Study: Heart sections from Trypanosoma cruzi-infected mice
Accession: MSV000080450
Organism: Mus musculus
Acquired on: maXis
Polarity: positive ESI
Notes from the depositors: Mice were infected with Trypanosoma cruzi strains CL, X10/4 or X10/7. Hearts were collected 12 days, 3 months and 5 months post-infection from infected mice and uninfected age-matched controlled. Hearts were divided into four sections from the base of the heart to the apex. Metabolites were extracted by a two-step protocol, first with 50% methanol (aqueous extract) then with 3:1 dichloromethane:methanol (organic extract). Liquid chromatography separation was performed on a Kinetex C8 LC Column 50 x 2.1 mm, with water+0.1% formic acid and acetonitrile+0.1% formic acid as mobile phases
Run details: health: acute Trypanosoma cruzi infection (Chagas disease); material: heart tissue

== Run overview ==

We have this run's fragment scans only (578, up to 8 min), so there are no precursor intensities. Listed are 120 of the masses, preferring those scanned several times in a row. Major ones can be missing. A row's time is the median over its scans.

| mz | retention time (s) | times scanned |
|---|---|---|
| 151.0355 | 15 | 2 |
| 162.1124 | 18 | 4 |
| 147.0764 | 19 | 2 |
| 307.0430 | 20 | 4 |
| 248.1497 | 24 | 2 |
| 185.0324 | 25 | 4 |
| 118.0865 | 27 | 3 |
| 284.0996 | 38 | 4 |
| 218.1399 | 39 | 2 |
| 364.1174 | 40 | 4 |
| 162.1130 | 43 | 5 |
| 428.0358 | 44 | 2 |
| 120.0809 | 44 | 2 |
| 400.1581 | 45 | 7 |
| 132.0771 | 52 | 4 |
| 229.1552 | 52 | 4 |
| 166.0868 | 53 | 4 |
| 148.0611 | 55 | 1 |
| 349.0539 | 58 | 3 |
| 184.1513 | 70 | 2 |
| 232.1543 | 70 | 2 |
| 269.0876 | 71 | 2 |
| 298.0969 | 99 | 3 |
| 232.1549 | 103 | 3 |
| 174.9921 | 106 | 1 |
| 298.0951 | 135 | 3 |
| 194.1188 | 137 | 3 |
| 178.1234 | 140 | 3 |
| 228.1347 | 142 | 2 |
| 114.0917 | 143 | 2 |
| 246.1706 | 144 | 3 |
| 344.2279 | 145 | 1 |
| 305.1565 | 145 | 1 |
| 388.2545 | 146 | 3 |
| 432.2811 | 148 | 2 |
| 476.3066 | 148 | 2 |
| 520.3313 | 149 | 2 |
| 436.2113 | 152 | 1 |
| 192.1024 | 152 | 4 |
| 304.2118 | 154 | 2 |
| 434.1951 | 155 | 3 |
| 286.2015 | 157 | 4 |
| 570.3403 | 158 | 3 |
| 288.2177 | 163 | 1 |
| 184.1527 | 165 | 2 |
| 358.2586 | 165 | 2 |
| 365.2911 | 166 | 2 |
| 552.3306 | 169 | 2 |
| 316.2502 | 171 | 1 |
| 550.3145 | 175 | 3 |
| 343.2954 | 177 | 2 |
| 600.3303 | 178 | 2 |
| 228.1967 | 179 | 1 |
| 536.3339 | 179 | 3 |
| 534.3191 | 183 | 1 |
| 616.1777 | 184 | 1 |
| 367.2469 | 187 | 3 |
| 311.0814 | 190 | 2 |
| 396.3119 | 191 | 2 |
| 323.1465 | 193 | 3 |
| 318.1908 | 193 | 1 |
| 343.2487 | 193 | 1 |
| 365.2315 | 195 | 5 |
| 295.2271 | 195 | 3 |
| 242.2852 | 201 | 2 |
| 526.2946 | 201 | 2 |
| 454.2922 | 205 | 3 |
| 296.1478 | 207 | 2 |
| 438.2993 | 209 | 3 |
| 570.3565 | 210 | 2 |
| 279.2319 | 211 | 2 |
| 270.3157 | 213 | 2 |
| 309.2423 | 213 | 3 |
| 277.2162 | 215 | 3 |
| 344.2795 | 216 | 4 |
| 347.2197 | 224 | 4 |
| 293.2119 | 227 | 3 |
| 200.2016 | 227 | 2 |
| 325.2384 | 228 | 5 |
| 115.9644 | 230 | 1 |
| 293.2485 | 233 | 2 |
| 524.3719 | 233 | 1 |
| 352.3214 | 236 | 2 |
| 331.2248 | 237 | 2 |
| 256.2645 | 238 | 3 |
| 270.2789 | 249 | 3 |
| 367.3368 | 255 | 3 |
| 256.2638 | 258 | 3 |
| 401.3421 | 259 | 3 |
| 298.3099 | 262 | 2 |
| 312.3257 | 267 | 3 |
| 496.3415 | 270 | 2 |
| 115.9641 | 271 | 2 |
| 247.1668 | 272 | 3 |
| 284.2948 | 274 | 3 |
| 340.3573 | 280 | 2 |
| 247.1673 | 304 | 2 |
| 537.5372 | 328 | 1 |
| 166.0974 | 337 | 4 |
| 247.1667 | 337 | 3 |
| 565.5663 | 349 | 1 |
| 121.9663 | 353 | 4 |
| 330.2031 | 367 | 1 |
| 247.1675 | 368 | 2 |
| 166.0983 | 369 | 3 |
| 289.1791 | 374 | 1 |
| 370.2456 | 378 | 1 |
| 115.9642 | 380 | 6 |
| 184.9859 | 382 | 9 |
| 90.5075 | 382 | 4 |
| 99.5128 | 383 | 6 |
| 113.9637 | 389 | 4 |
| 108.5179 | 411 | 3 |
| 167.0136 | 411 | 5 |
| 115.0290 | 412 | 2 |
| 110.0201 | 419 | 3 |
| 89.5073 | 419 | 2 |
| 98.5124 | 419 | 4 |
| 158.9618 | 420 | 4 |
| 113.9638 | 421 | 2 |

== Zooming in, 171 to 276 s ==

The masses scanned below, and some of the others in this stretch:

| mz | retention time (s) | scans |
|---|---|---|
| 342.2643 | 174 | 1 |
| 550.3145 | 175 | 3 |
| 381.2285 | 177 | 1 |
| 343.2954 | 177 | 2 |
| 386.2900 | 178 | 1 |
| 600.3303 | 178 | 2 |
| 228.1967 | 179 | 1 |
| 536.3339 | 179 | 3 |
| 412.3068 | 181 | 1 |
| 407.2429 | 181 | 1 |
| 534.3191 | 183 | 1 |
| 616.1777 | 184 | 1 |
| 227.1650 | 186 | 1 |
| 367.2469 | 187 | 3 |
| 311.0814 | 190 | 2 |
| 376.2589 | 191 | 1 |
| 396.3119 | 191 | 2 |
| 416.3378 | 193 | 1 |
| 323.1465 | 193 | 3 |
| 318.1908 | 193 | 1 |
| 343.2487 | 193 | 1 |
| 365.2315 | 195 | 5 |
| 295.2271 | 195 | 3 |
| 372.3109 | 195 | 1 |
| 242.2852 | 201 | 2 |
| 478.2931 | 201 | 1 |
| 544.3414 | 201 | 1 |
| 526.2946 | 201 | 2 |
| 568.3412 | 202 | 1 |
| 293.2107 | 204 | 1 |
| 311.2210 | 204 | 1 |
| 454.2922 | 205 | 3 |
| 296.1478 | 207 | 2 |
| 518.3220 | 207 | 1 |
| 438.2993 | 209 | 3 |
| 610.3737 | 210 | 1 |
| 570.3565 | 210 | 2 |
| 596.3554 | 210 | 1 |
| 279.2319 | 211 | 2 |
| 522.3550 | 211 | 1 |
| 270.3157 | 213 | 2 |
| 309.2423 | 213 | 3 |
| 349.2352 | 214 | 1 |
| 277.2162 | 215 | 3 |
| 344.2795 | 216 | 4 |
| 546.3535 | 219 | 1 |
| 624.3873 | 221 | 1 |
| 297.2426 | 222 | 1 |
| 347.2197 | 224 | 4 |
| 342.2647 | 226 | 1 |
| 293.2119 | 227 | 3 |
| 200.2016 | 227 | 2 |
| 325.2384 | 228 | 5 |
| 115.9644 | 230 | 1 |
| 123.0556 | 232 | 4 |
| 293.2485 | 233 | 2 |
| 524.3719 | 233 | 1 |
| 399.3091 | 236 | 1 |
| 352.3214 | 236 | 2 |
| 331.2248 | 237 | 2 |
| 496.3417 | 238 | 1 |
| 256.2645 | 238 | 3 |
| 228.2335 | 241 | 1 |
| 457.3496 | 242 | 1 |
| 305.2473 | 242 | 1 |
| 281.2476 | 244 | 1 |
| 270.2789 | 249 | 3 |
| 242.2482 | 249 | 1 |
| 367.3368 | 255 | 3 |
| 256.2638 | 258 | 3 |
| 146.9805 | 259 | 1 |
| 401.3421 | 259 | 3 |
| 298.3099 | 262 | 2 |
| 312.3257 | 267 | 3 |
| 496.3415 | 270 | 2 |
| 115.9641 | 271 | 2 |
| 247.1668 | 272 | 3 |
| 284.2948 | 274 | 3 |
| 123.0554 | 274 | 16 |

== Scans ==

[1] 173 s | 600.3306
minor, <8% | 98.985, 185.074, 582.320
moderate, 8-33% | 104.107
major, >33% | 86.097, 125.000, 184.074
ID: C30H51NO9P+; most likely C30H50NO9P as [M+H]+. No structure assigned. Class: Glycerophospholipids.
Peaks: 582.320 = C30H49NO8P+ (loss of H2O) | 125.000 = C2H6O4P+ | 104.107 = C5H14NO+ | 98.985 = H4O4P+ | 86.097 = C5H12N+

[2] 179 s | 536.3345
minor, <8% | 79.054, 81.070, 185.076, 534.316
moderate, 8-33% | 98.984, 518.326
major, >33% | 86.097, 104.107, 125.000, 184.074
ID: C26H51NO8P+; most likely C26H50NO8P as [M+H]+. No structure assigned. Class: Glycerophospholipids.
Peaks: 518.326 = C26H49NO7P+ (loss of H2O) | 125.000 = C2H6O4P+ | 104.107 = C5H14NO+ | 98.984 = H4O4P+ | 86.097 = C5H12N+ | 81.070 = C6H9+ | 79.054 = C6H7+

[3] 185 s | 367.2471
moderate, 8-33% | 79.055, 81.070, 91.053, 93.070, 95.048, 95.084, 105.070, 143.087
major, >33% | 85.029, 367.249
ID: The ion is C21H35O5+. A better scan would help confirm this.
Peaks: 367.249 = C21H35O5+ precursor | 143.087 = C11H11+ | 105.070 = C8H9+ | 95.084 = C7H11+ | 95.048 = C6H7O+ | 93.070 = C7H9+ | 91.053 = C7H7+ | 85.029 = C4H5O2+ | 81.070 = C6H9+ | 79.055 = C6H7+

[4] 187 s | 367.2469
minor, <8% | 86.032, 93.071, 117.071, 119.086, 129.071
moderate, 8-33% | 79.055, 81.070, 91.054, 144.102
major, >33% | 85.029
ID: The ion is C21H35O5+. A better scan would help confirm this.
Peaks: 129.071 = C10H9+ | 119.086 = C9H11+ | 117.071 = C9H9+ | 93.071 = C7H9+ | 91.054 = C7H7+ | 85.029 = C4H5O2+ | 81.070 = C6H9+ | 79.055 = C6H7+

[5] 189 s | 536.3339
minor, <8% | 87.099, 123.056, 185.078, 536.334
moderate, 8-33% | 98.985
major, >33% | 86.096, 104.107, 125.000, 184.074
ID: C26H51NO8P+; most likely C26H50NO8P as [M+H]+. No structure assigned. Class: Glycerophospholipids.
Peaks: 184.074 = C5H15NO4P+ | 125.000 = C2H6O4P+ | 104.107 = C5H14NO+ | 98.985 = H4O4P+ | 86.096 = C5H12N+

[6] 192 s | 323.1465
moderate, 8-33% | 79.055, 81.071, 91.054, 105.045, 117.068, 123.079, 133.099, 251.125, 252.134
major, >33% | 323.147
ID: Tentative composition C15H24NaO6+.
Peaks: 323.147 = C15H24NaO6+ precursor | 251.125 = C12H20NaO4+ (loss of C3H4O2) | 123.079 = C6H12NaO+ | 91.054 = C7H7+ | 81.071 = C6H9+ | 79.055 = C6H7+

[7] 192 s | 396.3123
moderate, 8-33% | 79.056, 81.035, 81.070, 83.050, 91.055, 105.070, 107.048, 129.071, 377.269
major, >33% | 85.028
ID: Tentative composition C23H42NO4+.
Peaks: 129.071 = C10H9+ | 107.048 = C7H7O+ | 105.070 = C8H9+ | 91.055 = C7H7+ | 85.028 = C4H5O2+ | 83.050 = C5H7O+ | 81.070 = C6H9+ | 81.035 = C5H5O+ | 79.056 = C6H7+

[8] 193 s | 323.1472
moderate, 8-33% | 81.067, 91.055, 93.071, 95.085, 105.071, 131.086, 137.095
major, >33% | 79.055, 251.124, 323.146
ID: Low-mass fragments fit 93.071 C7H9+. Formula: undetermined. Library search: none.

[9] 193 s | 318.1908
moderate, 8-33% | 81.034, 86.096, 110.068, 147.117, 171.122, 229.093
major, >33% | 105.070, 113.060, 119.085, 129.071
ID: Tentative composition C15H28NO6+. A better scan would help confirm this.
Peaks: 147.117 = C11H15+ | 129.071 = C10H9+ | 119.085 = C9H11+ | 113.060 = C6H9O2+ | 105.070 = C8H9+ | 86.096 = C5H12N+ | 81.034 = C5H5O+

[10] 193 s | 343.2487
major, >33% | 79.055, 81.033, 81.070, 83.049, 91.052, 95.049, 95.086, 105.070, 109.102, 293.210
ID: Tentative composition C19H35O5+. A better scan would help confirm this.
Peaks: 293.210 = C18H29O3+ | 109.102 = C8H13+ | 105.070 = C8H9+ | 95.086 = C7H11+ | 95.049 = C6H7O+ | 83.049 = C5H7O+ | 81.070 = C6H9+ | 81.033 = C5H5O+ | 79.055 = C6H7+

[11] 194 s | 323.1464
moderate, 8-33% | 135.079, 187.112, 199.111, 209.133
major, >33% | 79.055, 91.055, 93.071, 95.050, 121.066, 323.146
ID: Tentative composition C15H24NaO6+. A better scan would help confirm this.
Peaks: 323.146 = C15H24NaO6+ precursor | 187.112 = C13H15O+ | 121.066 = C8H9O+ | 95.050 = C6H7O+ | 93.071 = C7H9+ | 91.055 = C7H7+ | 79.055 = C6H7+

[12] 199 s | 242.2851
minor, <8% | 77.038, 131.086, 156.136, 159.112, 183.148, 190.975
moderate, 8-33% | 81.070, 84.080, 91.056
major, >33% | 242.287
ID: Tentative composition C16H36N+.

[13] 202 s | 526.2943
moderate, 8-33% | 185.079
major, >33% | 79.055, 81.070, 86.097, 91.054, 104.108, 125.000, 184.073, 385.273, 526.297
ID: Tentative composition C27H45NO7P+.
Peaks: 526.297 = C27H45NO7P+ precursor | 184.073 = C5H15NO4P+ | 125.000 = C2H6O4P+ | 104.108 = C5H14NO+ | 91.054 = C7H7+ | 86.097 = C5H12N+ | 81.070 = C6H9+ | 79.055 = C6H7+

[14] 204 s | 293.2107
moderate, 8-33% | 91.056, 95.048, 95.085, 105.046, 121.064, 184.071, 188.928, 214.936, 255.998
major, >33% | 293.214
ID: Formula: undetermined. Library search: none.

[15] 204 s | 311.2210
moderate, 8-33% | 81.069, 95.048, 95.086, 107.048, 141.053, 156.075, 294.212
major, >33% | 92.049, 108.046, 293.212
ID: The ion is C18H31O4+. A better scan would help confirm this.

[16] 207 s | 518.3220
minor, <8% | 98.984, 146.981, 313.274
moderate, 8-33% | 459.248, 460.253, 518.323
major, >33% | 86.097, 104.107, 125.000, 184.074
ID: The ion is C24H50NNaO7P+. Class: Glycerophospholipids. A better scan would help confirm this.
Peaks: 518.323 = C24H50NNaO7P+ precursor | 459.248 = C21H41NaO7P+ (loss of C3H9N) | 313.274 = C19H37O3+ | 146.981 = C2H5NaO4P+ | 104.107 = C5H14NO+ | 86.097 = C5H12N+

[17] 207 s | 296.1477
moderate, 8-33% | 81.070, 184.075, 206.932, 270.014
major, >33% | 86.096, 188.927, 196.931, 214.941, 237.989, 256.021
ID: Tentative composition C15H22NO5+. This spectrum alone may not be enough to confirm it. Some main peaks are unassigned, so the spectrum may be mixed.

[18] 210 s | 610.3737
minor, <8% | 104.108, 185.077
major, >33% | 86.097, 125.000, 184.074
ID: Tentatively the lipid PC 21:1;O2 (C29H56NO10P, [M+H]+).
Peaks: 125.000 = C2H6O4P+ | 104.108 = C5H14NO+ | 86.097 = C5H12N+

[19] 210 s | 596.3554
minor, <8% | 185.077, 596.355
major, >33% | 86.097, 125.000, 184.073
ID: Likely the lipid PC 20:1;O2 (C28H54NO10P, [M+H]+).
Peaks: 596.355 = C28H55NO10P+ precursor | 184.073 = C5H15NO4P+ | 125.000 = C2H6O4P+ | 86.097 = C5H12N+

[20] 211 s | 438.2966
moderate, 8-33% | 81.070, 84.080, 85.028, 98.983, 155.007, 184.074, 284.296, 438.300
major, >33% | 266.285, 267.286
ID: Tentative composition C21H45NO6P+.
Peaks: 438.300 = C21H45NO6P+ precursor | 284.296 = C18H38NO+ | 266.285 = C18H36N+ | 98.983 = H4O4P+ | 85.028 = C4H5O2+ | 84.080 = C5H10N+ | 81.070 = C6H9+

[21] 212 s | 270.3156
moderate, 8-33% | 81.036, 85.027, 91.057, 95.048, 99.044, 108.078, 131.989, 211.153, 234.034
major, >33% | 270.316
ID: Tentative composition C18H40N+.

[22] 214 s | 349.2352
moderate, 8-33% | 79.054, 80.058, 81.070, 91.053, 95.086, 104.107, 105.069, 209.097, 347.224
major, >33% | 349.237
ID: Tentative composition C21H33O4+. A better scan would help confirm this.

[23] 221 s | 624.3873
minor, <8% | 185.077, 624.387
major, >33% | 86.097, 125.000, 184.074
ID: Tentatively the lipid PC 22:1;O2 (C30H58NO10P, [M+H]+).
Peaks: 624.387 = C30H59NO10P+ precursor | 184.074 = C5H15NO4P+ | 125.000 = C2H6O4P+ | 86.097 = C5H12N+

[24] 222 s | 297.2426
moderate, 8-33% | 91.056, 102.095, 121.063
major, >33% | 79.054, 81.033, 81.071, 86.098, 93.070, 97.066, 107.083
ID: Low-mass fragments fit 86.098 C5H12N+, 81.071 C6H9+. Possible markers: 86.098 (leucine or isoleucine immonium). Formula: undetermined. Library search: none.

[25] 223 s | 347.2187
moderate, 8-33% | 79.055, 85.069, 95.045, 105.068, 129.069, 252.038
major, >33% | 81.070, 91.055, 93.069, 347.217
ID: Low-mass fragments fit 79.055 C6H7+. Formula candidates: C16H31N2O6+ 0.12. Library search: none.

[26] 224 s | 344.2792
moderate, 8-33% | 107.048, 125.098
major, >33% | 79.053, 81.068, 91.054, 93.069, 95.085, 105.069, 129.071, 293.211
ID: Tentative composition C19H38NO4+.
Peaks: 129.071 = C10H9+ | 125.098 = C8H13O+ | 107.048 = C7H7O+ | 105.069 = C8H9+ | 95.085 = C7H11+ | 93.069 = C7H9+ | 91.054 = C7H7+ | 79.053 = C6H7+

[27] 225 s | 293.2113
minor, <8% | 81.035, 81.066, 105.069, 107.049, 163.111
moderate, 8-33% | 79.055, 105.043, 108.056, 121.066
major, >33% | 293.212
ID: Tentative composition C18H29O3+.
Peaks: 293.212 = C18H29O3+ precursor | 163.111 = C11H15O+ | 121.066 = C8H9O+ | 107.049 = C7H7O+ | 105.069 = C8H9+ | 81.035 = C5H5O+ | 79.055 = C6H7+

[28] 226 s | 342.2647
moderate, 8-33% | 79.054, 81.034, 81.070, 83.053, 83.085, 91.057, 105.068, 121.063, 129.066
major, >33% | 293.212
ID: C19H36NO4+; most likely C19H32O4 as [M+NH4]+. No structure assigned.
Peaks: 293.212 = C18H29O3+ | 83.085 = C6H11+ | 81.070 = C6H9+ | 81.034 = C5H5O+ | 79.054 = C6H7+

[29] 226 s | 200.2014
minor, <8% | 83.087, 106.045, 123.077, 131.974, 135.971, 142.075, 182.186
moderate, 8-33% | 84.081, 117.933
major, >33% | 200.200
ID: Tentative composition C12H26NO+.

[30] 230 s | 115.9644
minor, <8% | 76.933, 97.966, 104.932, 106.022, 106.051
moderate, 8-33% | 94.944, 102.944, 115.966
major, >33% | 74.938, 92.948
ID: Reads as inorganic or metal-containing ion.

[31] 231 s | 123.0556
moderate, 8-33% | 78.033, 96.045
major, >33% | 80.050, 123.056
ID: Likely Nicotinamide, NC(=O)c1cccnc1 (C6H6N2O, [M+H]+). Class: Pyridines and derivatives.
Chance of each structure for C6H6N2O [M+H]+: Nicotinamide, NC(=O)c1cccnc1: 0.90 | something else: 0.10
Peaks: 123.056 = C6H7N2O+ precursor | 96.045 = C5H6NO+ (loss of HCN) | 80.050 = C5H6N+ (loss of HNCO) | 78.033 = C5H4N+ (loss of CH3NO)

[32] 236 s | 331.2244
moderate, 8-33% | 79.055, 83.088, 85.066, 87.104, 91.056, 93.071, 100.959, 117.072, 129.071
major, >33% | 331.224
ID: Tentative composition C21H31O3+. A better scan would help confirm this.

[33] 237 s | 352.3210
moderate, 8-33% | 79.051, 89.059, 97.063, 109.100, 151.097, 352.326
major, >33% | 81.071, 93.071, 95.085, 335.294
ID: Tentative composition C22H42NO2+. A better scan would help confirm this.
Peaks: 352.326 = C22H42NO2+ precursor | 335.294 = C22H39O2+ (loss of NH3) | 109.100 = C8H13+ | 95.085 = C7H11+ | 93.071 = C7H9+ | 81.071 = C6H9+

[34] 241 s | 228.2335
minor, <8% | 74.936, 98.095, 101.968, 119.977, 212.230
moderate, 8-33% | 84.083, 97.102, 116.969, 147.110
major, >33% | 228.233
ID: The ion is C14H30NO+. A better scan would help confirm this.

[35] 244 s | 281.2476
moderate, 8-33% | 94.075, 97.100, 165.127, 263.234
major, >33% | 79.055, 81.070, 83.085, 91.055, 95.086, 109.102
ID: Low-mass fragments fit 109.102 C8H13+, 97.100 C7H13+, 83.085 C6H11+, 79.055 C6H7+. Formula: undetermined. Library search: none.

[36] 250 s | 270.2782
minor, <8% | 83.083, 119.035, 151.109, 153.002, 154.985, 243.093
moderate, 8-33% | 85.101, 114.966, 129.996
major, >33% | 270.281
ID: Tentative composition C17H36NO+. A better scan would help confirm this.

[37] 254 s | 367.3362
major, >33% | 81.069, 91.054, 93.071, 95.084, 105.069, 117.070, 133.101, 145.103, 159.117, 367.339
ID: Tentative composition C27H43+.
Peaks: 367.339 = C27H43+ precursor | 159.117 = C12H15+ | 145.103 = C11H13+ | 133.101 = C10H13+ | 117.070 = C9H9+ | 105.069 = C8H9+ | 93.071 = C7H9+ | 91.054 = C7H7+ | 81.069 = C6H9+

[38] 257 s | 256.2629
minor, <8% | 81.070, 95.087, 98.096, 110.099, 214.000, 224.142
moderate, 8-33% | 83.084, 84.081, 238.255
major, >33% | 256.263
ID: C16H34NO+; most likely C16H33NO as [M+H]+. No structure assigned.
Peaks: 256.263 = C16H34NO+ precursor | 238.255 = C16H32N+ (loss of H2O) | 98.096 = C6H12N+ | 95.087 = C7H11+ | 84.081 = C5H10N+ | 83.084 = C6H11+ | 81.070 = C6H9+

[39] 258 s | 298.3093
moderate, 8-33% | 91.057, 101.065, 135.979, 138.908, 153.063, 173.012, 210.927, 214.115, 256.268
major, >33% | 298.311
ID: Tentative composition C19H40NO+. A better scan would help confirm this.

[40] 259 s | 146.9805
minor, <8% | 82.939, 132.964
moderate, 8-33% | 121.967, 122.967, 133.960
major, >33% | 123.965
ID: Reads as inorganic or metal-containing ion.

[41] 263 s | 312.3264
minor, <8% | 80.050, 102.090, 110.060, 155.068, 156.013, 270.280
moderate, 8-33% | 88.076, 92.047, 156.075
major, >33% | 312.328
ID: Tentative composition C20H42NO+. A better scan would help confirm this.

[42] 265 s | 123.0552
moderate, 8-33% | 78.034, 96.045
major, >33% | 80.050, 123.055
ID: Likely Nicotinamide, NC(=O)c1cccnc1 (C6H6N2O, [M+H]+). Class: Pyridines and derivatives.
Chance of each structure for C6H6N2O [M+H]+: Nicotinamide, NC(=O)c1cccnc1: 0.78 | something else: 0.22
Peaks: 123.055 = C6H7N2O+ precursor | 96.045 = C5H6NO+ (loss of HCN) | 80.050 = C5H6N+ (loss of HNCO) | 78.034 = C5H4N+ (loss of CH3NO)

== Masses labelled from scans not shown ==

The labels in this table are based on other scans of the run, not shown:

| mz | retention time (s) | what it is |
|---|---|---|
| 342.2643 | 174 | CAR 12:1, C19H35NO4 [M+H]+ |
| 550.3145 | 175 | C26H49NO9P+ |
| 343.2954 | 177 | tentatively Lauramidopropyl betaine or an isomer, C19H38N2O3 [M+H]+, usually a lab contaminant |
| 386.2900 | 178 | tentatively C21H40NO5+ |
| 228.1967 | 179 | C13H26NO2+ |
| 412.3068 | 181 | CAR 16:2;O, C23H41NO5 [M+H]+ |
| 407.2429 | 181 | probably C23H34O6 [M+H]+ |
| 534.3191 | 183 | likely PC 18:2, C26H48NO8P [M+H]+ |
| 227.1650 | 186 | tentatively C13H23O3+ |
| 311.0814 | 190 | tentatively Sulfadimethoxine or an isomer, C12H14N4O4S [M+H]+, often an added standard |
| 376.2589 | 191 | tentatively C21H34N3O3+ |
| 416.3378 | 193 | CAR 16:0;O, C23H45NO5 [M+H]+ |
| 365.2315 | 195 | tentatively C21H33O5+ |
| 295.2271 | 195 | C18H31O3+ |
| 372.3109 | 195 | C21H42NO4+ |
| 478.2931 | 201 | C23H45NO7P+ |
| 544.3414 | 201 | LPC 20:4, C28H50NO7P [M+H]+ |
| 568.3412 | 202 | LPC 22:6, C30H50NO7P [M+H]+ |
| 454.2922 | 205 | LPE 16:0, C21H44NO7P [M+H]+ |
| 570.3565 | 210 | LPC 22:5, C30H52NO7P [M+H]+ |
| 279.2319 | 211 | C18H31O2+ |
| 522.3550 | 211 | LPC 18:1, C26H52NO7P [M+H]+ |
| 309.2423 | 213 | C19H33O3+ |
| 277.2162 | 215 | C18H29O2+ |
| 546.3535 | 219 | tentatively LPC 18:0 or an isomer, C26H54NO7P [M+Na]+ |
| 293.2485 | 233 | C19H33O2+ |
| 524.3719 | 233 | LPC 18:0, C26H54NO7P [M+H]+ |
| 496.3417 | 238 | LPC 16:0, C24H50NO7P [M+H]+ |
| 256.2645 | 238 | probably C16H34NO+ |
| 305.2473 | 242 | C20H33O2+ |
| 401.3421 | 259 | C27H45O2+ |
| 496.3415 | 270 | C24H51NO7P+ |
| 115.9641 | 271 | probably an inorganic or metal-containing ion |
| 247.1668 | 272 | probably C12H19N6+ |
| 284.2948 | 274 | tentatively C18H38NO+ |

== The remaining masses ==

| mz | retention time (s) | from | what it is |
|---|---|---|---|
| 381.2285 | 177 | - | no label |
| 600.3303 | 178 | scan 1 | probably C30H50NO9P [M+H]+ |
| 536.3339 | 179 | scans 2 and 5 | probably C26H50NO8P [M+H]+ |
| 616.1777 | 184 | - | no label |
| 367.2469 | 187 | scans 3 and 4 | probably C21H35O5+ |
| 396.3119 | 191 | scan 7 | tentatively C23H42NO4+ |
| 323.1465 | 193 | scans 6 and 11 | tentatively C15H24NaO6+ |
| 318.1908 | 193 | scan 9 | tentatively C15H28NO6+ |
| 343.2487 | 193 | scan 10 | tentatively C19H35O5+ |
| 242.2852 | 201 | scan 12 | tentatively C16H36N+ |
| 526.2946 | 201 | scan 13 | tentatively C27H45NO7P+ |
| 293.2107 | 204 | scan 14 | no label |
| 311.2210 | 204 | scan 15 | probably C18H31O4+ |
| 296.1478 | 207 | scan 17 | tentatively C15H22NO5+ (the spectrum may be mixed) |
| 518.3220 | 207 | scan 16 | probably C24H50NNaO7P+ |
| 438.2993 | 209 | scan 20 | tentatively C21H45NO6P+ |
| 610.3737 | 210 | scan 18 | tentatively PC 21:1;O2, C29H56NO10P [M+H]+ |
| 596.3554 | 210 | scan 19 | likely PC 20:1;O2, C28H54NO10P [M+H]+ |
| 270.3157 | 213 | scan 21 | tentatively C18H40N+ |
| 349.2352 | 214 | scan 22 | tentatively C21H33O4+ |
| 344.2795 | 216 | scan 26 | tentatively C19H38NO4+ |
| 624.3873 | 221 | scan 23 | tentatively PC 22:1;O2, C30H58NO10P [M+H]+ |
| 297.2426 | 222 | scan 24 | no label |
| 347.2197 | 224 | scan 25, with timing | probably [M+Na]+ of the molecule that gives 342.2647 (C19H32O4) |
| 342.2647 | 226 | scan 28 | probably C19H32O4 [M+NH4]+ |
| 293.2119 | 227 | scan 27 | tentatively C18H29O3+ |
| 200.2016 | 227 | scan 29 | tentatively C12H26NO+ |
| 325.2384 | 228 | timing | probably [M+H]+ of the molecule that gives 342.2647 (C19H32O4) |
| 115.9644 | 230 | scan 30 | probably an inorganic or metal-containing ion |
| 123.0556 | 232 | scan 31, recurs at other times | likely Nicotinamide, C6H6N2O [M+H]+ (perhaps background, or a peak's tail) |
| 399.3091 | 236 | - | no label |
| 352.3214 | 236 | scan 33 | tentatively C22H42NO2+ |
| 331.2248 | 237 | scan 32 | tentatively C21H31O3+ |
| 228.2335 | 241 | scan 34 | probably C14H30NO+ |
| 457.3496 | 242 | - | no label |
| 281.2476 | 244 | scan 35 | no label |
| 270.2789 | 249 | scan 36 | tentatively C17H36NO+ |
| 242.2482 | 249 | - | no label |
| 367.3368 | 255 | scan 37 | tentatively C27H43+ |
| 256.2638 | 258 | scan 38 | probably C16H33NO [M+H]+ |
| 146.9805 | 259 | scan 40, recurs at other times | probably an inorganic or metal-containing ion (perhaps background, or a peak's tail) |
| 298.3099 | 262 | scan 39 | tentatively C19H40NO+ |
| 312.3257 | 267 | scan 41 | tentatively C20H42NO+ |
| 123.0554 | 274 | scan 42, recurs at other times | likely Nicotinamide, C6H6N2O [M+H]+ (perhaps background, or a peak's tail) |

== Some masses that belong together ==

- At 226 s, 3 masses probably come from one molecule, C19H32O4: 342.2647 [M+NH4]+, 325.2384 [M+H]+ and 347.2197 [M+Na]+.